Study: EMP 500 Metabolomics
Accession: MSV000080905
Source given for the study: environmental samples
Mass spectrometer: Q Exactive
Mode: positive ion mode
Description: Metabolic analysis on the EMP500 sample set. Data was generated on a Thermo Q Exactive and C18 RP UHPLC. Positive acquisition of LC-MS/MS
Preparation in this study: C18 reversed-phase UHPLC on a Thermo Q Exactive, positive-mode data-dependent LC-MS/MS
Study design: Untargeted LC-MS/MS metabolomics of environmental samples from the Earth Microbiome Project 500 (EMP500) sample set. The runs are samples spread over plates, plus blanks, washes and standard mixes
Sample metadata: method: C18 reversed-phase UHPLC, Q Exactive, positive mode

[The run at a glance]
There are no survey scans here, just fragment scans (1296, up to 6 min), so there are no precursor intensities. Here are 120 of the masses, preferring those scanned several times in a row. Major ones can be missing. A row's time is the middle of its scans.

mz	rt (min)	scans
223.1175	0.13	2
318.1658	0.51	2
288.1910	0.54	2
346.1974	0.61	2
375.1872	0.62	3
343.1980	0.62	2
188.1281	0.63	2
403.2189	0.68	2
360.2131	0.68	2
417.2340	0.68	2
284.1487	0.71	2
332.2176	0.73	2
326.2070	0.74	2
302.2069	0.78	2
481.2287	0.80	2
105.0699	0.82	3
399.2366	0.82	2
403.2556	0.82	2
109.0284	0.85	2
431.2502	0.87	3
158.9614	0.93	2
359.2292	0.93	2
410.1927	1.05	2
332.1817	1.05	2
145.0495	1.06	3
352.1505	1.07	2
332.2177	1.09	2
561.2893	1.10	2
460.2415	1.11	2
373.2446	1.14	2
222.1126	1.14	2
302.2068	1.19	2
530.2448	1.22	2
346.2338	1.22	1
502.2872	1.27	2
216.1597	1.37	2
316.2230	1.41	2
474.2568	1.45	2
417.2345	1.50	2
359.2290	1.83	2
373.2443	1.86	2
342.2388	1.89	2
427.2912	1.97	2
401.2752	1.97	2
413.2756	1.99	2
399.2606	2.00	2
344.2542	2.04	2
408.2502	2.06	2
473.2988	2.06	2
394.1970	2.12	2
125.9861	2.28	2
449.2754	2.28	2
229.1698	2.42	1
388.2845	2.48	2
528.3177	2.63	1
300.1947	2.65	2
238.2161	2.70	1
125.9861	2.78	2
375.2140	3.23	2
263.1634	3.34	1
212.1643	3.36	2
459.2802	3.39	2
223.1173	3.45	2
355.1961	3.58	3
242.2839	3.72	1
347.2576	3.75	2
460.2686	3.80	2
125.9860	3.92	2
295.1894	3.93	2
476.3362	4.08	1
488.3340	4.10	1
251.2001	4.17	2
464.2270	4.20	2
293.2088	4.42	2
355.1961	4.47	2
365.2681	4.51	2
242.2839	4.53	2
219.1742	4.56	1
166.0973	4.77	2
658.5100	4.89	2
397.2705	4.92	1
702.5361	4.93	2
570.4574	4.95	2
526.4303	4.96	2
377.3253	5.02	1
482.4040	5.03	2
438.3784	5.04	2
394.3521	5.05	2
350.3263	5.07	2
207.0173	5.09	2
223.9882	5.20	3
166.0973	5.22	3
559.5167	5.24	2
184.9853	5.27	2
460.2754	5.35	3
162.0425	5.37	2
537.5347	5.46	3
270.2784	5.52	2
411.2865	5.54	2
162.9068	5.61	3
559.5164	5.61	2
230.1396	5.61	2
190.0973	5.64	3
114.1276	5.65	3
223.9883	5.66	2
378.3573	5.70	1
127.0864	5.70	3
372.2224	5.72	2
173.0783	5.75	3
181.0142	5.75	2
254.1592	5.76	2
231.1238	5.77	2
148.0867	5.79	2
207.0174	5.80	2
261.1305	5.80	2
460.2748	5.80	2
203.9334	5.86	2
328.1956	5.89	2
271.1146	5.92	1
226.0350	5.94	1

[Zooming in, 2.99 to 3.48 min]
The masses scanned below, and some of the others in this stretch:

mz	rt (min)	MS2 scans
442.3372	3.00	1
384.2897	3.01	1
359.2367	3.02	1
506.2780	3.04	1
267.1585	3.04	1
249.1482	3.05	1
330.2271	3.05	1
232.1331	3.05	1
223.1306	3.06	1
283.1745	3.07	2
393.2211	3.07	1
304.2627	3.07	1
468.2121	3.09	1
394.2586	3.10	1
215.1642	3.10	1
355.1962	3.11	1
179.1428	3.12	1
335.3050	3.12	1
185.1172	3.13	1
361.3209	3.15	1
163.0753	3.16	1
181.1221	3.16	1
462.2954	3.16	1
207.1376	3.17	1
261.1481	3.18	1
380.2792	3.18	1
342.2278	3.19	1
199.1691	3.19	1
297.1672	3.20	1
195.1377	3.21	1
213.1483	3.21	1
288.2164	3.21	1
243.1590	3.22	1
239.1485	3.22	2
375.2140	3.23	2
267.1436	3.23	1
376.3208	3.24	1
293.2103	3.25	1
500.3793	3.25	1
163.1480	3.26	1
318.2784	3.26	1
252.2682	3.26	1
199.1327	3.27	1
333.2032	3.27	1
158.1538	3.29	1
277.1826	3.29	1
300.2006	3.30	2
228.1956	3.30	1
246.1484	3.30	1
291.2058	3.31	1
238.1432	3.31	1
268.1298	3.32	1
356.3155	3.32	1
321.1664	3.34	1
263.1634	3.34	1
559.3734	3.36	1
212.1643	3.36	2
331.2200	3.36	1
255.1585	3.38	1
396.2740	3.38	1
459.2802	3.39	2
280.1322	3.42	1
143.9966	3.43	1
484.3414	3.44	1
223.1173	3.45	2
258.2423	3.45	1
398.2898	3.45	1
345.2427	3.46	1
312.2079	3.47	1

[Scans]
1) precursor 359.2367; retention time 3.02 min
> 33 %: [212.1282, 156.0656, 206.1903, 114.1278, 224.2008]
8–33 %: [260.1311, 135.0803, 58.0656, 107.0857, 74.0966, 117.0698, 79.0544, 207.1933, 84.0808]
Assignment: By mass alone: 156.0656 C7H10NO3+, 135.0803 C9H11O+, 114.1278 C7H16N+, 107.0857 C8H11+, 58.0656 C3H8N+. Candidate ion formulas, none certain: C18H35N2O3S+, score 0.08.

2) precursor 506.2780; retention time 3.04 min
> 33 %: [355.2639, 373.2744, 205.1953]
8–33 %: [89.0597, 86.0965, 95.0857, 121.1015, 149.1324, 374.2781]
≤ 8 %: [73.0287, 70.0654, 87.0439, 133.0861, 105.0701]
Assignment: By mass alone: 149.1324 C11H17+, 121.1015 C9H13+, 95.0857 C7H11+, 89.0597 C4H9O2+, 86.0965 C5H12N+. Often a marker: 89.0597 (polyethylene glycol unit); isomers are possible.

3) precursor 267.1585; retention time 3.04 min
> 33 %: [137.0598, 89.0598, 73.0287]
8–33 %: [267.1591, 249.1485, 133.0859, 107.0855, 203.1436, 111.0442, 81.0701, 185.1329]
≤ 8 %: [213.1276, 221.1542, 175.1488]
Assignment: The ion is C15H23O4+. (p = 1.00)

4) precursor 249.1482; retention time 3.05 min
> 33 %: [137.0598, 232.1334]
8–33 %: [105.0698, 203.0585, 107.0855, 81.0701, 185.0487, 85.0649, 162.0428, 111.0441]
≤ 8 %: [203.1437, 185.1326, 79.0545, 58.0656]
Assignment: Ion C15H21O3+, likely [M+H]+ of C15H20O3; structure open. (p = 0.96).
Possible structures for C15H20O3 [M+H]+ (probability): Atractylenolide III, C=C1CCCC2(C)CC3(O)OC(=O)C(C)=C3CC12: 12%; none of these: 88%

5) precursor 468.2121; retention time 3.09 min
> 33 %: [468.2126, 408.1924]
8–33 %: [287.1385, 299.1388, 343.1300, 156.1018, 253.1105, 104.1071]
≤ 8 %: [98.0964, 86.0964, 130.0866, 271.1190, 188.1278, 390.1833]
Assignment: Ion C25H30N3O6+, likely [M+H]+ of C25H29N3O6; structure open. (p = 0.93). Likely class: Tetrapyrroles and derivatives.
Possible structures for C25H29N3O6 [M+H]+ (probability): CCC1=C(C)C(=Cc2[nH]c(C=C3NC(=O)C(C)=C3CCC(=O)O)c(CCC(=O)O)c2C)NC1=O (in silico): 17%; CCC1=C(C)C(=O)NC1=Cc1[nH]c(C=C2NC(=O)C(C)=C2CCC(=O)O)c(CCC(=O)O)c1C (in silico): 3%; none of these: 80%

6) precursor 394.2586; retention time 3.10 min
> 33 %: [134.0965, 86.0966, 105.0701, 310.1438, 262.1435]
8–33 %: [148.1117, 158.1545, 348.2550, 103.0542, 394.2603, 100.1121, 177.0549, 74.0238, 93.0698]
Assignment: The ion is C22H36NO5+. (p = 0.95)

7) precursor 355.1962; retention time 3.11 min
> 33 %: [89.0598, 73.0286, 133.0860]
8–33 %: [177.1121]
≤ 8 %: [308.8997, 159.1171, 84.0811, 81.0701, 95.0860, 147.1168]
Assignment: Ion C15H31O9+, likely [M+H]+ of C15H30O9; structure open. (p = 0.97). Likely class: Carboxylic acids and derivatives.
Possible structures for C15H30O9 [M+H]+ (probability): O=COCCOCCOCCOCCOCCOCCOCCO (in silico): 22%; none of these: 78%

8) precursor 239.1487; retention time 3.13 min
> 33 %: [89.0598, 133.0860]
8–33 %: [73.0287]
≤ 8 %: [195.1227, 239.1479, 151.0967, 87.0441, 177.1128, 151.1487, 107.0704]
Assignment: The ion is C10H23O6+. (p = 1.00) Likely class: Organooxygen compounds. May be an in-source fragment.

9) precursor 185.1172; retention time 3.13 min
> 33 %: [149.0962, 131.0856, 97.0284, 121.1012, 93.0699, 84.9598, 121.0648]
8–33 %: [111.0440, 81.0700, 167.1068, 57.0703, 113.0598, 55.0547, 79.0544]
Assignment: Ion C10H17O3+, likely [M+H]+ of C10H16O3; structure open. (p = 0.91)

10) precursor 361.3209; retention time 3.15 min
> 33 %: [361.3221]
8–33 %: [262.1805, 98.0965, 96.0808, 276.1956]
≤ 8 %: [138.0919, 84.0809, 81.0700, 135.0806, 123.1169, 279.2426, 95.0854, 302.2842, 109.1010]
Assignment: The ion is C23H41N2O+. (p = 0.91)

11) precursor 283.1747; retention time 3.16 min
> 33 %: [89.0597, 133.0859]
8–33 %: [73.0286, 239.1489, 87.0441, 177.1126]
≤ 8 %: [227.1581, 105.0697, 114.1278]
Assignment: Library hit: Hexaethylene glycol; C12H26O7; [M+H]+; OCCOCCOCCOCCOCCOCCO. Class: Organic oxygen compounds > Organooxygen compounds.

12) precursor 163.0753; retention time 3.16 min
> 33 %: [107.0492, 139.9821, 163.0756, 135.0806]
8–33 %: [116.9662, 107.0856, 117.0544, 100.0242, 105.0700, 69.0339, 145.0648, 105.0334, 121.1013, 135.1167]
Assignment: The ion is C10H11O2+. (p = 1.00)

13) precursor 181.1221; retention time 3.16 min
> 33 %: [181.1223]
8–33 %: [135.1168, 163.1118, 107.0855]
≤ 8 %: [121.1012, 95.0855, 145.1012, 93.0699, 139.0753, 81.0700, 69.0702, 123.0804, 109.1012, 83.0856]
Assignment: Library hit: Dihydroactinidiolide; C11H16O2; [M+H]+; CC1(C)CCCC2(C)OC(=O)C=C12. Class: Benzofurans.

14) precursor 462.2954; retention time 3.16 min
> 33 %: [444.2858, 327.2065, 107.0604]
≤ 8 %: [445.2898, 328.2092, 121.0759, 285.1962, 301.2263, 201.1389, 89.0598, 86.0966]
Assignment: Ion C25H40N3O5+, likely [M+H]+ of C25H39N3O5; structure open. (p = 0.74)

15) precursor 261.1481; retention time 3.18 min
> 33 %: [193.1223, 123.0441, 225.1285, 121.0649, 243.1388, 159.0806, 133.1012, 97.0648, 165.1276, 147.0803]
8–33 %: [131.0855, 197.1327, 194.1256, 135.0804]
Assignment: The ion is C16H21O3+. (p = 1.00)

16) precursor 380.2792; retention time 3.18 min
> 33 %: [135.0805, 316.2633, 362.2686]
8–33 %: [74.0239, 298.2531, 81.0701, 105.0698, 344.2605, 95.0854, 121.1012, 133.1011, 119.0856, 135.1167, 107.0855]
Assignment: Ion C22H38NO4+, likely [M+H]+ of C22H37NO4; structure open. (p = 0.91)

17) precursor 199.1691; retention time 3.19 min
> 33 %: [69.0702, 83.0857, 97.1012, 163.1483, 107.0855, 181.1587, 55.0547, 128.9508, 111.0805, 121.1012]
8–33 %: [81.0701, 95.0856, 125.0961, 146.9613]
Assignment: The ion is C12H23O2+. (p = 1.00)

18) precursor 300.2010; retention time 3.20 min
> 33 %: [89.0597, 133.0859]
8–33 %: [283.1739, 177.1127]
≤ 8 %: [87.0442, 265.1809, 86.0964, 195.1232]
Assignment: Best structure, with high confidence: Hexaethylene glycol, OCCOCCOCCOCCOCCOCCO (C12H26O7, [M+NH4]+). (p = 0.92). Likely class: Organooxygen compounds.
Possible structures for C12H26O7 [M+NH4]+ (probability): Hexaethylene glycol, OCCOCCOCCOCCOCCOCCO: 92%; none of these: 8%

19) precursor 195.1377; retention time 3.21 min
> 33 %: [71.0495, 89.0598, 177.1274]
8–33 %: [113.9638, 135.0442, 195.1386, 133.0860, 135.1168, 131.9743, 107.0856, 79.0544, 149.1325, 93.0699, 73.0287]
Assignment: Ion C12H19O2+, likely [M+H]+ of C12H18O2; structure open. (p = 0.94)

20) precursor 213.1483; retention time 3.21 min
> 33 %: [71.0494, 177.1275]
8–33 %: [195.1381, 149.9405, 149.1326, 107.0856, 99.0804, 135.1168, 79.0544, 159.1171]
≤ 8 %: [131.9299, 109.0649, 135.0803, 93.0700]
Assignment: Ion C12H21O3+, likely [M+H]+ of C12H20O3; structure open. (p = 0.92)

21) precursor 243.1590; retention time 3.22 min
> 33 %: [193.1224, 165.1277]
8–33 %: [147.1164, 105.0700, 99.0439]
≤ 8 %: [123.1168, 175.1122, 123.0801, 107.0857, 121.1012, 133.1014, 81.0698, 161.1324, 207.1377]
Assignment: Ion C13H23O4+, likely [M+H]+ of C13H22O4; structure open. (p = 0.95)

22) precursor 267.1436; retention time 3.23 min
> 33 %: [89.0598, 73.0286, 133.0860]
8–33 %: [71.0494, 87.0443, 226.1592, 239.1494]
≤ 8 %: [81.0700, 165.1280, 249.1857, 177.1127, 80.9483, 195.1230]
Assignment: Ion C11H23O7+, likely [M+H]+ of C11H22O7; structure open. (p = 0.98). Likely class: Carboxylic acids and derivatives.
Possible structures for C11H22O7 [M+H]+ (probability): O=COCCOCCOCCOCCOCCO (in silico): 22%; none of these: 78%

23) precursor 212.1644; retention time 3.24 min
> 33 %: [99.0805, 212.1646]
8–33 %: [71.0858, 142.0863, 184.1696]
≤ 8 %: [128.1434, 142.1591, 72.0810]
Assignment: Best ion formula, uncertain: C12H22NO2+. (p = 0.85)

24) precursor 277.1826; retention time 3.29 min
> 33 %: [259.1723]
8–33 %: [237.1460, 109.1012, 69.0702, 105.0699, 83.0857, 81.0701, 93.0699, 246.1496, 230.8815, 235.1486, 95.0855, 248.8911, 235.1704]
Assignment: Losses from the precursor: H2O to 259.1723. Best ion formula, uncertain: C14H29O3S+. (p = 0.59)

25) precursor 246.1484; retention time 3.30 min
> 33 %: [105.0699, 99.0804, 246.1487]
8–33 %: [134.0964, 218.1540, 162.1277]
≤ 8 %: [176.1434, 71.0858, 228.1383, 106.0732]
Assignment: The ion is C15H20NO2+. (p = 1.00)

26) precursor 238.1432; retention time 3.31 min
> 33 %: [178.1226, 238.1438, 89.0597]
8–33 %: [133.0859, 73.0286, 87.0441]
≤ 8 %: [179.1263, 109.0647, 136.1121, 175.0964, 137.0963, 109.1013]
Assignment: Ion C13H20NO3+, likely [M+H]+ of C13H19NO3; structure open. (p = 0.71)

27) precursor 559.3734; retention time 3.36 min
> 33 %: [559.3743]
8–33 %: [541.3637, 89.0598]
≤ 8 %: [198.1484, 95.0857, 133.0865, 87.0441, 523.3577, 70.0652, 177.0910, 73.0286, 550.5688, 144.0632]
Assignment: Losses from the precursor: H2O to 541.3637. Best ion formula, uncertain: C32H51N2O6+. (p = 0.60).
Possible structures for C32H50N2O6 [M+H]+ (probability): CC1CCC2(OC1)OC1CC3C4CCC5CC(NC(=O)CC(=O)NCCO)CCC5(C)C4CC(=O)C3(C)C1C2C: 11%; none of these: 89%

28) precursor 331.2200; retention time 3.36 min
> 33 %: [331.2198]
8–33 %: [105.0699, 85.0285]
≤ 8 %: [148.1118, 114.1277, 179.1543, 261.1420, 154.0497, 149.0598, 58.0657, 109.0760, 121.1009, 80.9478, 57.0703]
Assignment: By mass alone: 148.1118 C10H14N+, 114.1277 C7H16N+, 105.0699 C8H9+, 85.0285 C4H5O2+, 58.0657 C3H8N+.

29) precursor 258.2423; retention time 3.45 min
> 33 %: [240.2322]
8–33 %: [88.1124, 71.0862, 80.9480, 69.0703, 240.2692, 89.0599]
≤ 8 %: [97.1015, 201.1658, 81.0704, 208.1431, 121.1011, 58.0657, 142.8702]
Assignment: Ion C15H32NO2+, likely [M+H]+ of C15H31NO2; structure open. (p = 0.94). Likely class: Fatty Acyls.
Possible structures for C15H31NO2 [M+H]+ (probability): 3-hydroxydecanoyl amylamine, CCCCCCCC(O)CC(=O)NCCCCC: 27%; none of these: 73%

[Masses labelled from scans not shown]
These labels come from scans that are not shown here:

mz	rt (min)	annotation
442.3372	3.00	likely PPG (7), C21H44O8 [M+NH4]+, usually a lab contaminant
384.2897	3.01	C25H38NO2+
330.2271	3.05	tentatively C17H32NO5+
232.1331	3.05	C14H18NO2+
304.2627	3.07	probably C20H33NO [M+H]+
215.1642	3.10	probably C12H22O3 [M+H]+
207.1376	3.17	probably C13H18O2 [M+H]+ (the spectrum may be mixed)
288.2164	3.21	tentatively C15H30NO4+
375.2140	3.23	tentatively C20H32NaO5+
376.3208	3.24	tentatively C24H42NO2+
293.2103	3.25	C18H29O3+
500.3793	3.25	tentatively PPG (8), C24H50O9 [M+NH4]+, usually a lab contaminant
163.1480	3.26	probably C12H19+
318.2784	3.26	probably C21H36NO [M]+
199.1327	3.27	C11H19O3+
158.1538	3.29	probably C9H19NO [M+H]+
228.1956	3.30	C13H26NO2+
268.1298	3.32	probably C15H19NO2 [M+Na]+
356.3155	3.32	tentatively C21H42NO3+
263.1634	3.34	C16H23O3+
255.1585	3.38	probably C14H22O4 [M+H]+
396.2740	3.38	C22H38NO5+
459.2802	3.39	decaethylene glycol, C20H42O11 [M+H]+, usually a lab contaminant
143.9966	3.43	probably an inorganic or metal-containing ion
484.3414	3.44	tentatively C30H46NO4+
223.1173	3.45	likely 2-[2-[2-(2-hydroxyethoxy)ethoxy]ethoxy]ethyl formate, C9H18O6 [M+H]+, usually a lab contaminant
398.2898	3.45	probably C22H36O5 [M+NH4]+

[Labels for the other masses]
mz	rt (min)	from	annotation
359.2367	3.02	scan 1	unknown
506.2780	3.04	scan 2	unknown
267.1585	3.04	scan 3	C15H23O4+
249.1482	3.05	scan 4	probably C15H20O3 [M+H]+
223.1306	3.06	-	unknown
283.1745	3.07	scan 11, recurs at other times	putatively Hexaethylene glycol, C12H26O7 [M+H]+, usually a lab contaminant (perhaps background, or a peak's tail)
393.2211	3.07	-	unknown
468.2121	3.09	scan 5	probably C25H29N3O6 [M+H]+
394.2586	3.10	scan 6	C22H36NO5+
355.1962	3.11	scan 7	probably C15H30O9 [M+H]+
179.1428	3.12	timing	probably [M+H-2H2O]+ of the molecule that gives 215.1642 (C12H22O3)
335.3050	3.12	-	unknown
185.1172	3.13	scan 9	probably C10H16O3 [M+H]+
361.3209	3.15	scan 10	C23H41N2O+
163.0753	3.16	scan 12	C10H11O2+
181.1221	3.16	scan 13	putatively Dihydroactinidiolide, C11H16O2 [M+H]+
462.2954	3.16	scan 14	probably C25H39N3O5 [M+H]+
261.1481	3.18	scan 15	C16H21O3+
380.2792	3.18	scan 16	probably C22H37NO4 [M+H]+
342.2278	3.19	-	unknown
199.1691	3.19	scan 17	C12H23O2+
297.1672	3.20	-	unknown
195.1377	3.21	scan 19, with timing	probably [M+H-H2O]+ of the molecule that gives 213.1483 (C12H20O3)
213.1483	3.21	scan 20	probably C12H20O3 [M+H]+
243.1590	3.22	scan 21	probably C13H22O4 [M+H]+
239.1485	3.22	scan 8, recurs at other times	C10H23O6+ (perhaps background, or a peak's tail)
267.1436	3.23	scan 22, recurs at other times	probably C11H22O7 [M+H]+ (perhaps background, or a peak's tail)
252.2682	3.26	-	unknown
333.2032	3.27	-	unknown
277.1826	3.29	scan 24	tentatively C14H29O3S+
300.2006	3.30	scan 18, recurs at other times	Hexaethylene glycol, C12H26O7 [M+NH4]+, usually a lab contaminant (perhaps background, or a peak's tail)
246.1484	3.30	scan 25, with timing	probably [M+H]+ of the molecule that gives 268.1298 (C15H19NO2)
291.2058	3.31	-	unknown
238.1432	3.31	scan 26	probably C13H19NO3 [M+H]+
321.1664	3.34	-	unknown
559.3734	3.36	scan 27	tentatively C32H51N2O6+
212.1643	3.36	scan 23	tentatively C12H22NO2+
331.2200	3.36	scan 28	unknown
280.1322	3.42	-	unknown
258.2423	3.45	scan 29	probably C15H31NO2 [M+H]+
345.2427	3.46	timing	probably [M+H-2H2O]+ of the molecule that gives 398.2898 (C22H36O5)
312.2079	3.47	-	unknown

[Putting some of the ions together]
- At 3.10 min, 2 masses probably come from one molecule, C12H22O3: 215.1642 [M+H]+ and 179.1428 [M+H-2H2O]+.
- At 3.21 min, 2 masses probably come from one molecule, C12H20O3: 213.1483 [M+H]+ and 195.1377 [M+H-H2O]+.
- At 3.32 min, 2 masses probably come from one molecule, C15H19NO2: 268.1298 [M+Na]+ and 246.1484 [M+H]+.
- At 3.45 min, 2 masses probably come from one molecule, C22H36O5: 398.2898 [M+NH4]+ and 345.2427 [M+H-2H2O]+.